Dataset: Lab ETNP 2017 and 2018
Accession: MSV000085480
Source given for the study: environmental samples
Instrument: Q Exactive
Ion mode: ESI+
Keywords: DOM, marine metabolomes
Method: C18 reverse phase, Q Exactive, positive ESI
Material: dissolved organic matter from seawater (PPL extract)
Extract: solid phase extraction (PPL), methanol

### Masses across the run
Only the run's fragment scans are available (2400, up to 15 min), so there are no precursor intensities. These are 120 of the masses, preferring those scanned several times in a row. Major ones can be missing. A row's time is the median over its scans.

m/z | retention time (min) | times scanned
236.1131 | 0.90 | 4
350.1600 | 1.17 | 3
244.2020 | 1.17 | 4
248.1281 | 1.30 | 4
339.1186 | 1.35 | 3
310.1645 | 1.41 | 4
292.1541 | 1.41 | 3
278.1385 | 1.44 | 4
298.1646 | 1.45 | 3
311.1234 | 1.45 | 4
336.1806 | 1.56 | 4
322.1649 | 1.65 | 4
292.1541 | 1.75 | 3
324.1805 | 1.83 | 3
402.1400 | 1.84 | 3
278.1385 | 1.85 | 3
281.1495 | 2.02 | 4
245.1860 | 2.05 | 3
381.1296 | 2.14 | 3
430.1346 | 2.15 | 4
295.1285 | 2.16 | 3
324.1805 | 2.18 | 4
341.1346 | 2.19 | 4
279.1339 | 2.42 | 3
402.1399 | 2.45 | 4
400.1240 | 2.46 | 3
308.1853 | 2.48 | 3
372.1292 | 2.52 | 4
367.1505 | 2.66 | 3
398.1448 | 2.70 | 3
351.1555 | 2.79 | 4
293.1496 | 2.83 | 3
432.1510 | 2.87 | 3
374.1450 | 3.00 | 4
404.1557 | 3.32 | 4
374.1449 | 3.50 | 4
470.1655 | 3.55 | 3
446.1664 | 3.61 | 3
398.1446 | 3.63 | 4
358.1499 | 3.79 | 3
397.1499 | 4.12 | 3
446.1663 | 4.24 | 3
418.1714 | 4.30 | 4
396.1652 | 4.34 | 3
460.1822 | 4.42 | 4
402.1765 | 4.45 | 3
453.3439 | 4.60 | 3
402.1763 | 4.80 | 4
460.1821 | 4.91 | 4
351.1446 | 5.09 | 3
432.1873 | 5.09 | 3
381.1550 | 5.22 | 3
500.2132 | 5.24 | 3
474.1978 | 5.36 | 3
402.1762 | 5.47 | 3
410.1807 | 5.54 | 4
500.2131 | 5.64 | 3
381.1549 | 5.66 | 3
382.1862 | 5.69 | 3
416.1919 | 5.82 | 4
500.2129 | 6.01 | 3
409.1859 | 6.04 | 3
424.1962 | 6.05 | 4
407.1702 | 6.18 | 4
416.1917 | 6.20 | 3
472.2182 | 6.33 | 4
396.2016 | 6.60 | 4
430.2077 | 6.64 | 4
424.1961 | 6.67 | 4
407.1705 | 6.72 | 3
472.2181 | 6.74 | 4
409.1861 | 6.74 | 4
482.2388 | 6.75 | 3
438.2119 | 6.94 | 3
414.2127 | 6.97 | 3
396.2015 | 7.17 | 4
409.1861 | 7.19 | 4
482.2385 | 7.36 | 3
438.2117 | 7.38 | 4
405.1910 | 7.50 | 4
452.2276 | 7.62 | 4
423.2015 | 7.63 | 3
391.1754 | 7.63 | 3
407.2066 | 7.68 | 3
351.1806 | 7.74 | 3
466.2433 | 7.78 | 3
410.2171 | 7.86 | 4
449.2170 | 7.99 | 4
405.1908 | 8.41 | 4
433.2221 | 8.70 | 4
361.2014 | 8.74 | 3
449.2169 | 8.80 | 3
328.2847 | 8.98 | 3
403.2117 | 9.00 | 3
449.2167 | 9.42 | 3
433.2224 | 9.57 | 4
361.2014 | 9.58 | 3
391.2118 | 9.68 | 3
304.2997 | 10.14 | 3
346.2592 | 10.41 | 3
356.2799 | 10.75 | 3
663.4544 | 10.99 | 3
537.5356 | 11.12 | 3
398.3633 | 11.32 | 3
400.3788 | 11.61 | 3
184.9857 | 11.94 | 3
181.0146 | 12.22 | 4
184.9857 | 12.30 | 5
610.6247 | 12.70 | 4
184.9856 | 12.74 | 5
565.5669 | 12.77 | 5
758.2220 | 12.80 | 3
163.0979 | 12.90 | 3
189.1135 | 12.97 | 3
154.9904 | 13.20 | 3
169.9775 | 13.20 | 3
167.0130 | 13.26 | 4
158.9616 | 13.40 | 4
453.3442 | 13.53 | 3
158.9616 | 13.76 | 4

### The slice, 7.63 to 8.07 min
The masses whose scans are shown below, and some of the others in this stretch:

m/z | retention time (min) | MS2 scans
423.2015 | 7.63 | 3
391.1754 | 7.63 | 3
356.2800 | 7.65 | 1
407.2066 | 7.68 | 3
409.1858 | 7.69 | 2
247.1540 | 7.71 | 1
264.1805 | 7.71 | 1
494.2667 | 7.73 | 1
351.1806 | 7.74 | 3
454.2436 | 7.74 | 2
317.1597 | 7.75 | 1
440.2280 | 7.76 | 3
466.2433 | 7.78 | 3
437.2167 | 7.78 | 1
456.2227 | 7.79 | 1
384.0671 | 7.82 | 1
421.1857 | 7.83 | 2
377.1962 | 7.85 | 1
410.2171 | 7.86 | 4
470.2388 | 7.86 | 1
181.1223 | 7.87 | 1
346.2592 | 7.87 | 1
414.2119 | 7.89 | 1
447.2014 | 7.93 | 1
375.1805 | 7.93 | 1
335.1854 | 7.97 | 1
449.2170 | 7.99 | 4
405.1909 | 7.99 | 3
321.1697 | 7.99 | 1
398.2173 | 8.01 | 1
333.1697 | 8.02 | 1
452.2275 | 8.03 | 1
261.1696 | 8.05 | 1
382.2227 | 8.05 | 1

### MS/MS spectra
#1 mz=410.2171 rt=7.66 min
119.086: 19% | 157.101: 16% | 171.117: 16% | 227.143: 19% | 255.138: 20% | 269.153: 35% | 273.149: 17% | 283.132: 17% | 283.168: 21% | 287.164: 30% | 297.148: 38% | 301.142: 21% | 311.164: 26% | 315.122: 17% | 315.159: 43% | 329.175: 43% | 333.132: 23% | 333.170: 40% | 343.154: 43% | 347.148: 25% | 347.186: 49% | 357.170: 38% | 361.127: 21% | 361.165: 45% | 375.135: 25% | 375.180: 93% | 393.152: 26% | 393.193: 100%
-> C21H32NO7+; most likely C21H28O7 as [M+NH4]+. No structure assigned. Confidence 0.96.
Fragment ions: m/z 119.086 C9H11+ | m/z 157.101 C12H13+ | m/z 171.117 C13H15+ | m/z 227.143 C16H19O+ | m/z 269.153 C18H21O2+ | m/z 273.149 C17H21O3+ | m/z 283.132 C18H19O3+ | m/z 287.164 C18H23O3+ | m/z 297.148 C19H21O3+ | m/z 311.164 C20H23O3+ | m/z 315.122 C18H19O5+ | m/z 315.159 C19H23O4+ | m/z 329.175 C20H25O4+ | m/z 333.132 C18H21O6+ | m/z 333.170 C19H25O5+ loss of C2H7NO2 | m/z 343.154 C20H23O5+ | m/z 347.148 C19H23O6+ | m/z 347.186 C20H27O5+ loss of CH5NO2 | m/z 357.170 C21H25O5+ loss of 2 H2O + NH3 | m/z 361.165 C20H25O6+ | m/z 375.180 C21H27O6+ loss of H2O + NH3

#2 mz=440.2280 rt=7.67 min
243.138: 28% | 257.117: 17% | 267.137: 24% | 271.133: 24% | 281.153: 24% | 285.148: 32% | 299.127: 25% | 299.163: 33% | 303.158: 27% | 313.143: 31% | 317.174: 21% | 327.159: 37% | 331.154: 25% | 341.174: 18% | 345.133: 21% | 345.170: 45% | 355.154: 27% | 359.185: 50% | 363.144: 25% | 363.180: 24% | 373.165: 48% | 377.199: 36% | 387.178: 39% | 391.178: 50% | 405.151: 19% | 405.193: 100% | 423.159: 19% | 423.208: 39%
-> C22H34NO8+; most likely C22H30O8 as [M+NH4]+. No structure assigned. Confidence 0.98.
Fragment ions: m/z 243.138 C16H19O2+ | m/z 281.153 C19H21O2+ | m/z 299.163 C19H23O3+ | m/z 303.158 C18H23O4+ | m/z 313.143 C19H21O4+ | m/z 317.174 C19H25O4+ | m/z 327.159 C20H23O4+ | m/z 331.154 C19H23O5+ | m/z 341.174 C21H25O4+ | m/z 345.133 C19H21O6+ | m/z 345.170 C20H25O5+ | m/z 355.154 C21H23O5+ | m/z 359.185 C21H27O5+ | m/z 363.144 C19H23O7+ | m/z 363.180 C20H27O6+ loss of C2H7NO2 | m/z 373.165 C21H25O6+

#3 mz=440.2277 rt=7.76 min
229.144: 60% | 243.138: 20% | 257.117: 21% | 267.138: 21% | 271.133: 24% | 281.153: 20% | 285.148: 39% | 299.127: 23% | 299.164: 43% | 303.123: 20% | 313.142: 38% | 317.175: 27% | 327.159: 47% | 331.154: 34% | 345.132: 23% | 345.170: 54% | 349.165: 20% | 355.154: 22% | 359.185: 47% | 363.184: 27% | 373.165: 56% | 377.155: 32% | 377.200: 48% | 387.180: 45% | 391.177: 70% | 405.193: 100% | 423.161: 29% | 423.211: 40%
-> C22H34NO8+; most likely C22H30O8 as [M+NH4]+. No structure assigned. Confidence 0.95.
Fragment ions: m/z 229.144 C12H21O4+ | m/z 243.138 C16H19O2+ | m/z 281.153 C19H21O2+ | m/z 299.164 C19H23O3+ | m/z 317.175 C19H25O4+ | m/z 327.159 C20H23O4+ | m/z 331.154 C19H23O5+ | m/z 345.132 C19H21O6+ | m/z 345.170 C20H25O5+ | m/z 349.165 C19H25O6+ loss of C3H9NO2 | m/z 355.154 C21H23O5+ | m/z 359.185 C21H27O5+ | m/z 373.165 C21H25O6+ | m/z 387.180 C22H27O6+ loss of 2 H2O + NH3

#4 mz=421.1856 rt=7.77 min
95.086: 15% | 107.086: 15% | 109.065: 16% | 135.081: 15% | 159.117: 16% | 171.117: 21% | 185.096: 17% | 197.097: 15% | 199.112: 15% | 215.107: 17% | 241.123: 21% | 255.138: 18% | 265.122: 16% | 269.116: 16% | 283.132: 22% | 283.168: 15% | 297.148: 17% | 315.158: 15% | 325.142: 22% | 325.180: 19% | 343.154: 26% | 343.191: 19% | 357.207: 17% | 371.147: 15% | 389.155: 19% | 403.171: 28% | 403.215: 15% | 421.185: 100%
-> C22H29O8+; most likely C22H28O8 as [M+H]+. No structure assigned. Confidence 0.86.
Fragment ions: m/z 95.086 C7H11+ | m/z 107.086 C8H11+ | m/z 109.065 C7H9O+ | m/z 135.081 C9H11O+ | m/z 159.117 C12H15+ | m/z 171.117 C13H15+ | m/z 185.096 C13H13O+ | m/z 197.097 C14H13O+ | m/z 199.112 C14H15O+ | m/z 215.107 C14H15O2+ | m/z 241.123 C16H17O2+ | m/z 255.138 C17H19O2+ | m/z 283.132 C18H19O3+ | m/z 297.148 C19H21O3+ | m/z 315.158 C19H23O4+ | m/z 325.180 C21H25O3+ loss of CH4O5 | m/z 343.154 C20H23O5+ loss of C2H6O3 | m/z 343.191 C21H27O4+ loss of CH2O4 | m/z 421.185 precursor

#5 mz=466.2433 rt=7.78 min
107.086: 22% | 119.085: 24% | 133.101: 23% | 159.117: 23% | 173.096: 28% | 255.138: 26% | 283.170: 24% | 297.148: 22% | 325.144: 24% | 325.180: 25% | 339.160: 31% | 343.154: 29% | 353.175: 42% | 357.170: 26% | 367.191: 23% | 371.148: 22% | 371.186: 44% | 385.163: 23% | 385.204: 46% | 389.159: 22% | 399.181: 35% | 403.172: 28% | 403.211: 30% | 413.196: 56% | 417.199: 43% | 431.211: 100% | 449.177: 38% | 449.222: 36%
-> C24H36NO8+; most likely C24H32O8 as [M+NH4]+. No structure assigned. Confidence 0.92.
Fragment ions: m/z 107.086 C8H11+ | m/z 119.085 C9H11+ | m/z 133.101 C10H13+ | m/z 159.117 C12H15+ | m/z 173.096 C12H13O+ | m/z 255.138 C17H19O2+ | m/z 283.170 C19H23O2+ | m/z 325.180 C21H25O3+ | m/z 339.160 C21H23O4+ | m/z 353.175 C22H25O4+ | m/z 357.170 C21H25O5+ | m/z 367.191 C23H27O4+ | m/z 371.148 C21H23O6+ | m/z 371.186 C22H27O5+ | m/z 385.163 C22H25O6+ | m/z 389.159 C21H25O7+ | m/z 399.181 C23H27O6+ | m/z 403.211 C23H31O6+ loss of CH5NO2 | m/z 413.196 C24H29O6+ loss of 2 H2O + NH3

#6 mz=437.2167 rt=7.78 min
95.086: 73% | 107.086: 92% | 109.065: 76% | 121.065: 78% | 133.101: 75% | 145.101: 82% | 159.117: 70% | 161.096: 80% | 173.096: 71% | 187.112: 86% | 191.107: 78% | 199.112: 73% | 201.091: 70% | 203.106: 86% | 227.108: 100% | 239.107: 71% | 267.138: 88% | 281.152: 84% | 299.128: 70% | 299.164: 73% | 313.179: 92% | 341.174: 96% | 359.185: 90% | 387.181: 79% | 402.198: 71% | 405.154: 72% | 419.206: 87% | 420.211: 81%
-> Tentative composition C23H33O8+. Confidence 0.72.
Fragment ions: m/z 95.086 C7H11+ | m/z 107.086 C8H11+ | m/z 109.065 C7H9O+ | m/z 121.065 C8H9O+ | m/z 133.101 C10H13+ | m/z 145.101 C11H13+ | m/z 159.117 C12H15+ | m/z 161.096 C11H13O+ | m/z 173.096 C12H13O+ | m/z 187.112 C13H15O+ | m/z 191.107 C12H15O2+ | m/z 199.112 C14H15O+ | m/z 201.091 C13H13O2+ | m/z 203.106 C13H15O2+ | m/z 227.108 C15H15O2+ | m/z 239.107 C16H15O2+ | m/z 299.164 C19H23O3+ | m/z 313.179 C20H25O3+ | m/z 341.174 C21H25O4+ | m/z 359.185 C21H27O5+ loss of C2H6O3 | m/z 387.181 C22H27O6+ | m/z 419.206 C23H31O7+ loss of H2O

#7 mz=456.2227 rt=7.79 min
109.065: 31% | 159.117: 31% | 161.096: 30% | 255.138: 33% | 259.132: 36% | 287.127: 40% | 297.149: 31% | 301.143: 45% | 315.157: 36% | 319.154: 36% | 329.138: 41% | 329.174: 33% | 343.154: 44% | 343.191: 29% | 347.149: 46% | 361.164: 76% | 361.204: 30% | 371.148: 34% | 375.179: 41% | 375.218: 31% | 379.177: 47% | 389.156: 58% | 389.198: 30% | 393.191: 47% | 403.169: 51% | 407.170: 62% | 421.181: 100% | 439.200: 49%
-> C22H34NO9+; most likely C22H30O9 as [M+NH4]+. No structure assigned. Confidence 0.94.
Fragment ions: m/z 109.065 C7H9O+ | m/z 159.117 C12H15+ | m/z 161.096 C11H13O+ | m/z 259.132 C16H19O3+ | m/z 297.149 C19H21O3+ | m/z 319.154 C18H23O5+ | m/z 329.138 C19H21O5+ | m/z 329.174 C20H25O4+ | m/z 343.154 C20H23O5+ | m/z 343.191 C21H27O4+ | m/z 347.149 C19H23O6+ | m/z 361.164 C20H25O6+ | m/z 371.148 C21H23O6+ | m/z 393.191 C21H29O7+ loss of CH5NO2 | m/z 407.170 C21H27O8+

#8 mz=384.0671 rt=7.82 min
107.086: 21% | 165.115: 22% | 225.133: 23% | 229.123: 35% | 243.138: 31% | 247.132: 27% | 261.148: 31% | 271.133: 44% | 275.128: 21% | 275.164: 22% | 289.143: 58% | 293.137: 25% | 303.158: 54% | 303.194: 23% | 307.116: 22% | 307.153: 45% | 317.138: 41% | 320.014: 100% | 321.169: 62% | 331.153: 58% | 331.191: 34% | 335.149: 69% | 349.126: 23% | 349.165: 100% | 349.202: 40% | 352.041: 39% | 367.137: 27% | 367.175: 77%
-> Neutral losses: CH4O to 352.041. By mass alone: 107.086 C8H11+.

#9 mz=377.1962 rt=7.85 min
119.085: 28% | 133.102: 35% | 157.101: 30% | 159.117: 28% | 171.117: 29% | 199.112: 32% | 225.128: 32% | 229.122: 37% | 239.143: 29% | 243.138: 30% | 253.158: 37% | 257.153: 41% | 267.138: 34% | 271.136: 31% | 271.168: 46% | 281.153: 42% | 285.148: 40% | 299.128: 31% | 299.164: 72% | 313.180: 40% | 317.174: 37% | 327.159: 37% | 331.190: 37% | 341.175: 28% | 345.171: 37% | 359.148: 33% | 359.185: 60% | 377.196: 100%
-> C21H29O6+; most likely C21H28O6 as [M+H]+. No structure assigned. Confidence 0.85.
Fragment ions: m/z 119.085 C9H11+ | m/z 133.102 C10H13+ | m/z 157.101 C12H13+ | m/z 159.117 C12H15+ | m/z 171.117 C13H15+ | m/z 199.112 C14H15O+ | m/z 225.128 C16H17O+ | m/z 229.122 C15H17O2+ | m/z 239.143 C17H19O+ | m/z 243.138 C16H19O2+ | m/z 253.158 C18H21O+ | m/z 257.153 C17H21O2+ | m/z 267.138 C18H19O2+ | m/z 281.153 C19H21O2+ | m/z 285.148 C18H21O3+ loss of C3H8O3 | m/z 299.128 C18H19O4+ | m/z 299.164 C19H23O3+ loss of C2H6O3 | m/z 313.180 C20H25O3+ loss of CH2O2 + H2O | m/z 317.174 C19H25O4+ loss of C2H4O2 | m/z 327.159 C20H23O4+ | m/z 331.190 C20H27O4+ loss of CH2O2 | m/z 341.175 C21H25O4+ loss of 2 H2O | m/z 359.185 C21H27O5+ loss of H2O | m/z 377.196 precursor

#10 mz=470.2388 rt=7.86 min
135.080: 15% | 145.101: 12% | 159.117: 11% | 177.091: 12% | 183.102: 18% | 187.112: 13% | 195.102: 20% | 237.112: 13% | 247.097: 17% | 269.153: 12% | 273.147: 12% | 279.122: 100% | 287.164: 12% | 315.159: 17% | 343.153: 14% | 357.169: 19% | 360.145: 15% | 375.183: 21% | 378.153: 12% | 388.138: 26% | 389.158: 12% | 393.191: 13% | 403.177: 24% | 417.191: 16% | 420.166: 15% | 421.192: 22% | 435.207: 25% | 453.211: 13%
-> Tentative composition C23H36NO9+. Confidence 0.81.
Fragment ions: m/z 135.080 C9H11O+ | m/z 145.101 C11H13+ | m/z 159.117 C12H15+ | m/z 177.091 C11H13O2+ | m/z 183.102 C10H15O3+ | m/z 187.112 C13H15O+ | m/z 195.102 C11H15O3+ | m/z 237.112 C13H17O4+ | m/z 247.097 C14H15O4+ | m/z 287.164 C18H23O3+ | m/z 343.153 C20H23O5+ | m/z 357.169 C21H25O5+ | m/z 389.158 C21H25O7+ | m/z 393.191 C21H29O7+ loss of C2H7NO2 | m/z 417.191 C23H29O7+ loss of 2 H2O + NH3 | m/z 453.211 C23H33O9+ loss of NH3

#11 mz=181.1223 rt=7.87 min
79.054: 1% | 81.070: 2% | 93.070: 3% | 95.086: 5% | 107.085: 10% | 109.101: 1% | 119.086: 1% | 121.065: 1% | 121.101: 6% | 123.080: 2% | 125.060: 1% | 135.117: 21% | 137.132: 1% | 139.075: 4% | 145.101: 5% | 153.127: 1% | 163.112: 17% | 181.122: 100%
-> Neutral formula C11H16O2 ([M+H]+); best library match Dihydroactinidiolide, SMILES CC1(C)CCCC2(C)OC(=O)C=C12.
Fragment ions: m/z 81.070 C6H9+ | m/z 93.070 C7H9+ loss of C4H8O2 | m/z 95.086 C7H11+ loss of C4H6O2 | m/z 107.085 C8H11+ loss of C3H6O2 | m/z 109.101 C8H13+ loss of C3H4O2 | m/z 119.086 C9H11+ loss of C2H6O2 | m/z 121.101 C9H13+ loss of C2H4O2 | m/z 123.080 C8H11O+ loss of C3H6O | m/z 125.060 C7H9O2+ loss of C4H8 | m/z 135.117 C10H15+ loss of CH2O2 | m/z 137.132 C10H17+ loss of CO2 | m/z 139.075 C8H11O2+ loss of C3H6 | m/z 145.101 C11H13+ loss of 2 H2O | m/z 153.127 C10H17O+ loss of CO | m/z 163.112 C11H15O+ loss of H2O | m/z 181.122 precursor

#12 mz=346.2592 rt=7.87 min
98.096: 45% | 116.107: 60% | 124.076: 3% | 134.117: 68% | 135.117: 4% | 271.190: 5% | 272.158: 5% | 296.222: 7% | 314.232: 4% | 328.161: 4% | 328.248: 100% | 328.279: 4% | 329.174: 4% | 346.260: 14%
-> C18H36NO5+; most likely C18H35NO5 as [M+H]+. No structure assigned. Confidence 0.99. Likely class: Fatty Acyls.
Fragment ions: m/z 98.096 C6H12N+ | m/z 116.107 C6H14NO+ | m/z 134.117 C6H16NO2+ | m/z 135.117 C10H15+ | m/z 271.190 C15H27O4+ loss of C3H9NO | m/z 296.222 C17H30NO3+ | m/z 328.248 C18H34NO4+ loss of H2O | m/z 346.260 precursor
Ranked candidates for C18H35NO5 [M+H]+: CC(O)CN(CC(C)O)C(=O)CCCCCCCCCCC(=O)O (in silico) (0.12) | not listed (0.88)

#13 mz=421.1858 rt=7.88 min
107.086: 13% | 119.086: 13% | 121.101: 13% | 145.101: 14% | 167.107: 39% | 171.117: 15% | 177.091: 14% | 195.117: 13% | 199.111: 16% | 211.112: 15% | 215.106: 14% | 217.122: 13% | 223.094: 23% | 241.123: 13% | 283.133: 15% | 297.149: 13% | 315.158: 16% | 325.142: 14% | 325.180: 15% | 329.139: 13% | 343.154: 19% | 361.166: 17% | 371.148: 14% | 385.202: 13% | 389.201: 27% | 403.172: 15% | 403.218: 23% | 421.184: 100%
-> C22H29O8+; most likely C22H28O8 as [M+H]+. No structure assigned. Confidence 0.83. Likely class: Prenol lipids.
Fragment ions: m/z 107.086 C8H11+ | m/z 119.086 C9H11+ | m/z 121.101 C9H13+ | m/z 145.101 C11H13+ | m/z 167.107 C10H15O2+ | m/z 171.117 C13H15+ | m/z 177.091 C11H13O2+ | m/z 195.117 C15H15+ | m/z 199.111 C14H15O+ | m/z 211.112 C15H15O+ | m/z 215.106 C14H15O2+ | m/z 217.122 C14H17O2+ | m/z 241.123 C16H17O2+ | m/z 283.133 C18H19O3+ | m/z 297.149 C19H21O3+ | m/z 315.158 C19H23O4+ | m/z 325.180 C21H25O3+ loss of CH4O5 | m/z 329.139 C19H21O5+ loss of C3H8O3 | m/z 343.154 C20H23O5+ loss of C2H6O3 | m/z 361.166 C20H25O6+ loss of C2H4O2 | m/z 371.148 C21H23O6+ | m/z 421.184 precursor

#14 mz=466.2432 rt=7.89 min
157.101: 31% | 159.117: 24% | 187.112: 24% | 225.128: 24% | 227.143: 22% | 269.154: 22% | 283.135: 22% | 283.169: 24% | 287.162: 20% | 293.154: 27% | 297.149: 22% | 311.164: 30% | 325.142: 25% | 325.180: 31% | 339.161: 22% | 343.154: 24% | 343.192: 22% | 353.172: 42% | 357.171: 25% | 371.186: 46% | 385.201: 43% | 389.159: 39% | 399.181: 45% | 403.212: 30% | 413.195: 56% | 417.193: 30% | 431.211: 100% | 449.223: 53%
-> C24H36NO8+; most likely C24H32O8 as [M+NH4]+. No structure assigned. Confidence 0.94.
Fragment ions: m/z 157.101 C12H13+ | m/z 159.117 C12H15+ | m/z 187.112 C13H15O+ | m/z 225.128 C16H17O+ | m/z 227.143 C16H19O+ | m/z 269.154 C18H21O2+ | m/z 283.169 C19H23O2+ | m/z 325.180 C21H25O3+ | m/z 343.192 C21H27O4+ | m/z 371.186 C22H27O5+ | m/z 385.201 C23H29O5+ | m/z 389.159 C21H25O7+ | m/z 399.181 C23H27O6+ | m/z 403.212 C23H31O6+ loss of CH5NO2 | m/z 413.195 C24H29O6+ loss of 2 H2O + NH3

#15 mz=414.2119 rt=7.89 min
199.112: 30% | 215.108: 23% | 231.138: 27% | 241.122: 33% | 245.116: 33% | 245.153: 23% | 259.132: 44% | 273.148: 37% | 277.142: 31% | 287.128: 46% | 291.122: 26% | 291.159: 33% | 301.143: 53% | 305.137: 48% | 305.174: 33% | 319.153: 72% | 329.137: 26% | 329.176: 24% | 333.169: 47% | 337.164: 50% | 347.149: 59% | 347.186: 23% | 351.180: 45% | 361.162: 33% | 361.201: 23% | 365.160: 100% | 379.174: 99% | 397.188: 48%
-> C20H32NO8+; most likely C20H28O8 as [M+NH4]+. No structure assigned. Confidence 0.95.
Fragment ions: m/z 199.112 C14H15O+ | m/z 231.138 C15H19O2+ | m/z 245.153 C16H21O2+ | m/z 273.148 C17H21O3+ | m/z 277.142 C16H21O4+ | m/z 287.128 C17H19O4+ | m/z 291.159 C17H23O4+ | m/z 301.143 C18H21O4+ | m/z 305.137 C17H21O5+ | m/z 305.174 C18H25O4+ | m/z 319.153 C18H23O5+ | m/z 329.137 C19H21O5+ | m/z 333.169 C19H25O5+ | m/z 337.164 C18H25O6+ loss of C2H7NO2 | m/z 347.149 C19H23O6+ | m/z 351.180 C19H27O6+ loss of CH5NO2 | m/z 365.160 C19H25O7+ | m/z 379.174 C20H27O7+ loss of H2O + NH3

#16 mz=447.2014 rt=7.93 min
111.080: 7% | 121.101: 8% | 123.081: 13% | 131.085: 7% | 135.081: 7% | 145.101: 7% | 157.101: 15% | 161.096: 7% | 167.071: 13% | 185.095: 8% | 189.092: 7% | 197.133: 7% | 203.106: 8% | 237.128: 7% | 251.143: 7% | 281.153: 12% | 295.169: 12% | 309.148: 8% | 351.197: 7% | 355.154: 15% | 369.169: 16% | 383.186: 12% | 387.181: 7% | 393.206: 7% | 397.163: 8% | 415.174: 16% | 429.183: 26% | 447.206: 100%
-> Neutral losses: CH4O to 415.174, C2H4O2 to 387.181, CH2O2 + H2O to 383.186. By mass alone: 157.101 C12H13+, 145.101 C11H13+, 135.081 C9H11O+, 131.085 C10H11+, 123.081 C8H11O+, 121.101 C9H13+, 111.080 C7H11O+.

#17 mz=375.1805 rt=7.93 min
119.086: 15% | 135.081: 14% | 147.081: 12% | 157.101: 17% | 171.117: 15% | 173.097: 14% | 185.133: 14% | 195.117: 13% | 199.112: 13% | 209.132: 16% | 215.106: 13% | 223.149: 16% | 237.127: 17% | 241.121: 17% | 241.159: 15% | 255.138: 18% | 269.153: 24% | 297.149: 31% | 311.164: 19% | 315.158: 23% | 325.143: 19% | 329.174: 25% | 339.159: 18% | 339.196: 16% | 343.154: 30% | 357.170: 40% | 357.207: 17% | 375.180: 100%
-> This mass peaks at the same time as that of scan 1, and the two masses fit one molecule, C21H28O7, as [M+NH4]+ there and [M+H-H2O]+ here. The ion is then C21H27O6+.
Fragment ions: m/z 119.086 C9H11+ | m/z 135.081 C9H11O+ | m/z 147.081 C10H11O+ | m/z 157.101 C12H13+ | m/z 171.117 C13H15+ | m/z 173.097 C12H13O+ | m/z 185.133 C14H17+ | m/z 195.117 C15H15+ | m/z 199.112 C14H15O+ | m/z 209.132 C16H17+ | m/z 215.106 C14H15O2+ | m/z 223.149 C17H19+ | m/z 237.127 C17H17O+ | m/z 241.121 C16H17O2+ | m/z 241.159 C17H21O+ | m/z 255.138 C17H19O2+ | m/z 269.153 C18H21O2+ | m/z 297.149 C19H21O3+ loss of C2H6O3 | m/z 311.164 C20H23O3+ loss of CH2O2 + H2O | m/z 315.158 C19H23O4+ loss of C2H4O2 | m/z 325.143 C20H21O4+ | m/z 329.174 C20H25O4+ loss of CH2O2 | m/z 339.159 C21H23O4+ loss of 2 H2O | m/z 343.154 C20H23O5+ loss of CH4O | m/z 357.170 C21H25O5+ loss of H2O | m/z 375.180 precursor

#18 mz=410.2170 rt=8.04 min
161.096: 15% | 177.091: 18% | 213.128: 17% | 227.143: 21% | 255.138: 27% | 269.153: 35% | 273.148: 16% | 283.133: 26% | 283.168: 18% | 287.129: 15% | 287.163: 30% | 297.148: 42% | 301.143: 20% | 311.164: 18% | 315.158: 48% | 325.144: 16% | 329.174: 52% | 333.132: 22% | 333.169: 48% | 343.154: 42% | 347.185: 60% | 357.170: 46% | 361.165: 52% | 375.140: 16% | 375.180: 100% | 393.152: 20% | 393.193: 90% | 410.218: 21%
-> C21H32NO7+; most likely C21H28O7 as [M+NH4]+. No structure assigned. Confidence 0.95.
Fragment ions: m/z 161.096 C11H13O+ | m/z 177.091 C11H13O2+ | m/z 213.128 C15H17O+ | m/z 227.143 C16H19O+ | m/z 269.153 C18H21O2+ | m/z 273.148 C17H21O3+ | m/z 283.133 C18H19O3+ | m/z 283.168 C19H23O2+ | m/z 287.163 C18H23O3+ | m/z 297.148 C19H21O3+ | m/z 301.143 C18H21O4+ | m/z 311.164 C20H23O3+ | m/z 315.158 C19H23O4+ | m/z 325.144 C20H21O4+ | m/z 329.174 C20H25O4+ | m/z 333.132 C18H21O6+ | m/z 333.169 C19H25O5+ loss of C2H7NO2 | m/z 343.154 C20H23O5+ | m/z 347.185 C20H27O5+ loss of CH5NO2 | m/z 357.170 C21H25O5+ loss of 2 H2O + NH3 | m/z 361.165 C20H25O6+ | m/z 375.180 C21H27O6+ loss of H2O + NH3 | m/z 410.218 precursor

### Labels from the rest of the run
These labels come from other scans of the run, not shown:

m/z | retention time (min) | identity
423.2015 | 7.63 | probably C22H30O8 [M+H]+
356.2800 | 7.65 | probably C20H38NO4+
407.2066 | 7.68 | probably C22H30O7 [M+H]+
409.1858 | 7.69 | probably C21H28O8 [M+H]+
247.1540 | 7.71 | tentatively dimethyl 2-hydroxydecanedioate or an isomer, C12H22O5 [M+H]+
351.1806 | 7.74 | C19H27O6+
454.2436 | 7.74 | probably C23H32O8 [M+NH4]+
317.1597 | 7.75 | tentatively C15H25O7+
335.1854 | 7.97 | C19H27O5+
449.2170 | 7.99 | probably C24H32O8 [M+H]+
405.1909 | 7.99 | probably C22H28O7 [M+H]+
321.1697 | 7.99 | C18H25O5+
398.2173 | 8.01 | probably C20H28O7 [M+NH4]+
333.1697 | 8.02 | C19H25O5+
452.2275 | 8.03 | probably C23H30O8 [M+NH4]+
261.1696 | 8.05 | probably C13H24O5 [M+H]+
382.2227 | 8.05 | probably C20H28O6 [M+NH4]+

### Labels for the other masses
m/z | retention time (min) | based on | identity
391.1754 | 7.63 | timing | probably [M+H-H2O]+ of the molecule that gives 409.1858 (C21H28O8)
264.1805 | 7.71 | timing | probably [M+NH4]+ of the molecule that gives 247.1540 (tentatively dimethyl 2-hydroxydecanedioate or an isomer)
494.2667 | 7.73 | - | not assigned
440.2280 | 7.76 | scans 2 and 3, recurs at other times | probably C22H30O8 [M+NH4]+ (perhaps background, or a peak's tail)
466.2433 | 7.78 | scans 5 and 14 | probably C24H32O8 [M+NH4]+
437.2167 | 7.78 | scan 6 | tentatively C23H33O8+
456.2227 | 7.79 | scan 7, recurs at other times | probably C22H30O9 [M+NH4]+ (perhaps background, or a peak's tail)
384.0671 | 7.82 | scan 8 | not assigned
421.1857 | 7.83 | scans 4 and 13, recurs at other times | probably C22H28O8 [M+H]+ (perhaps background, or a peak's tail)
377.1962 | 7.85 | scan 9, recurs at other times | probably C21H28O6 [M+H]+ (perhaps background, or a peak's tail)
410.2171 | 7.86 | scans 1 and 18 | probably C21H28O7 [M+NH4]+
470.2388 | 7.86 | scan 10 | tentatively C23H36NO9+
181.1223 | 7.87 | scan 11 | putatively Dihydroactinidiolide, C11H16O2 [M+H]+
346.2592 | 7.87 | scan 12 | probably C18H35NO5 [M+H]+
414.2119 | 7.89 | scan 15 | probably C20H28O8 [M+NH4]+
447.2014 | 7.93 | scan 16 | not assigned
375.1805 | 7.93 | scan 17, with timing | probably [M+H-H2O]+ of the molecule that gives 410.2171 (C21H28O7)

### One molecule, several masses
- At 7.69 min, 2 masses probably come from one molecule, C21H28O8: 409.1858 [M+H]+ and 391.1754 [M+H-H2O]+.
- At 7.71 min, 2 masses probably come from one molecule, tentatively dimethyl 2-hydroxydecanedioate or an isomer (C12H22O5): 247.1540 [M+H]+ and 264.1805 [M+NH4]+.
- At 7.86 min, 2 masses probably come from one molecule, C21H28O7: 410.2171 [M+NH4]+ and 375.1805 [M+H-H2O]+.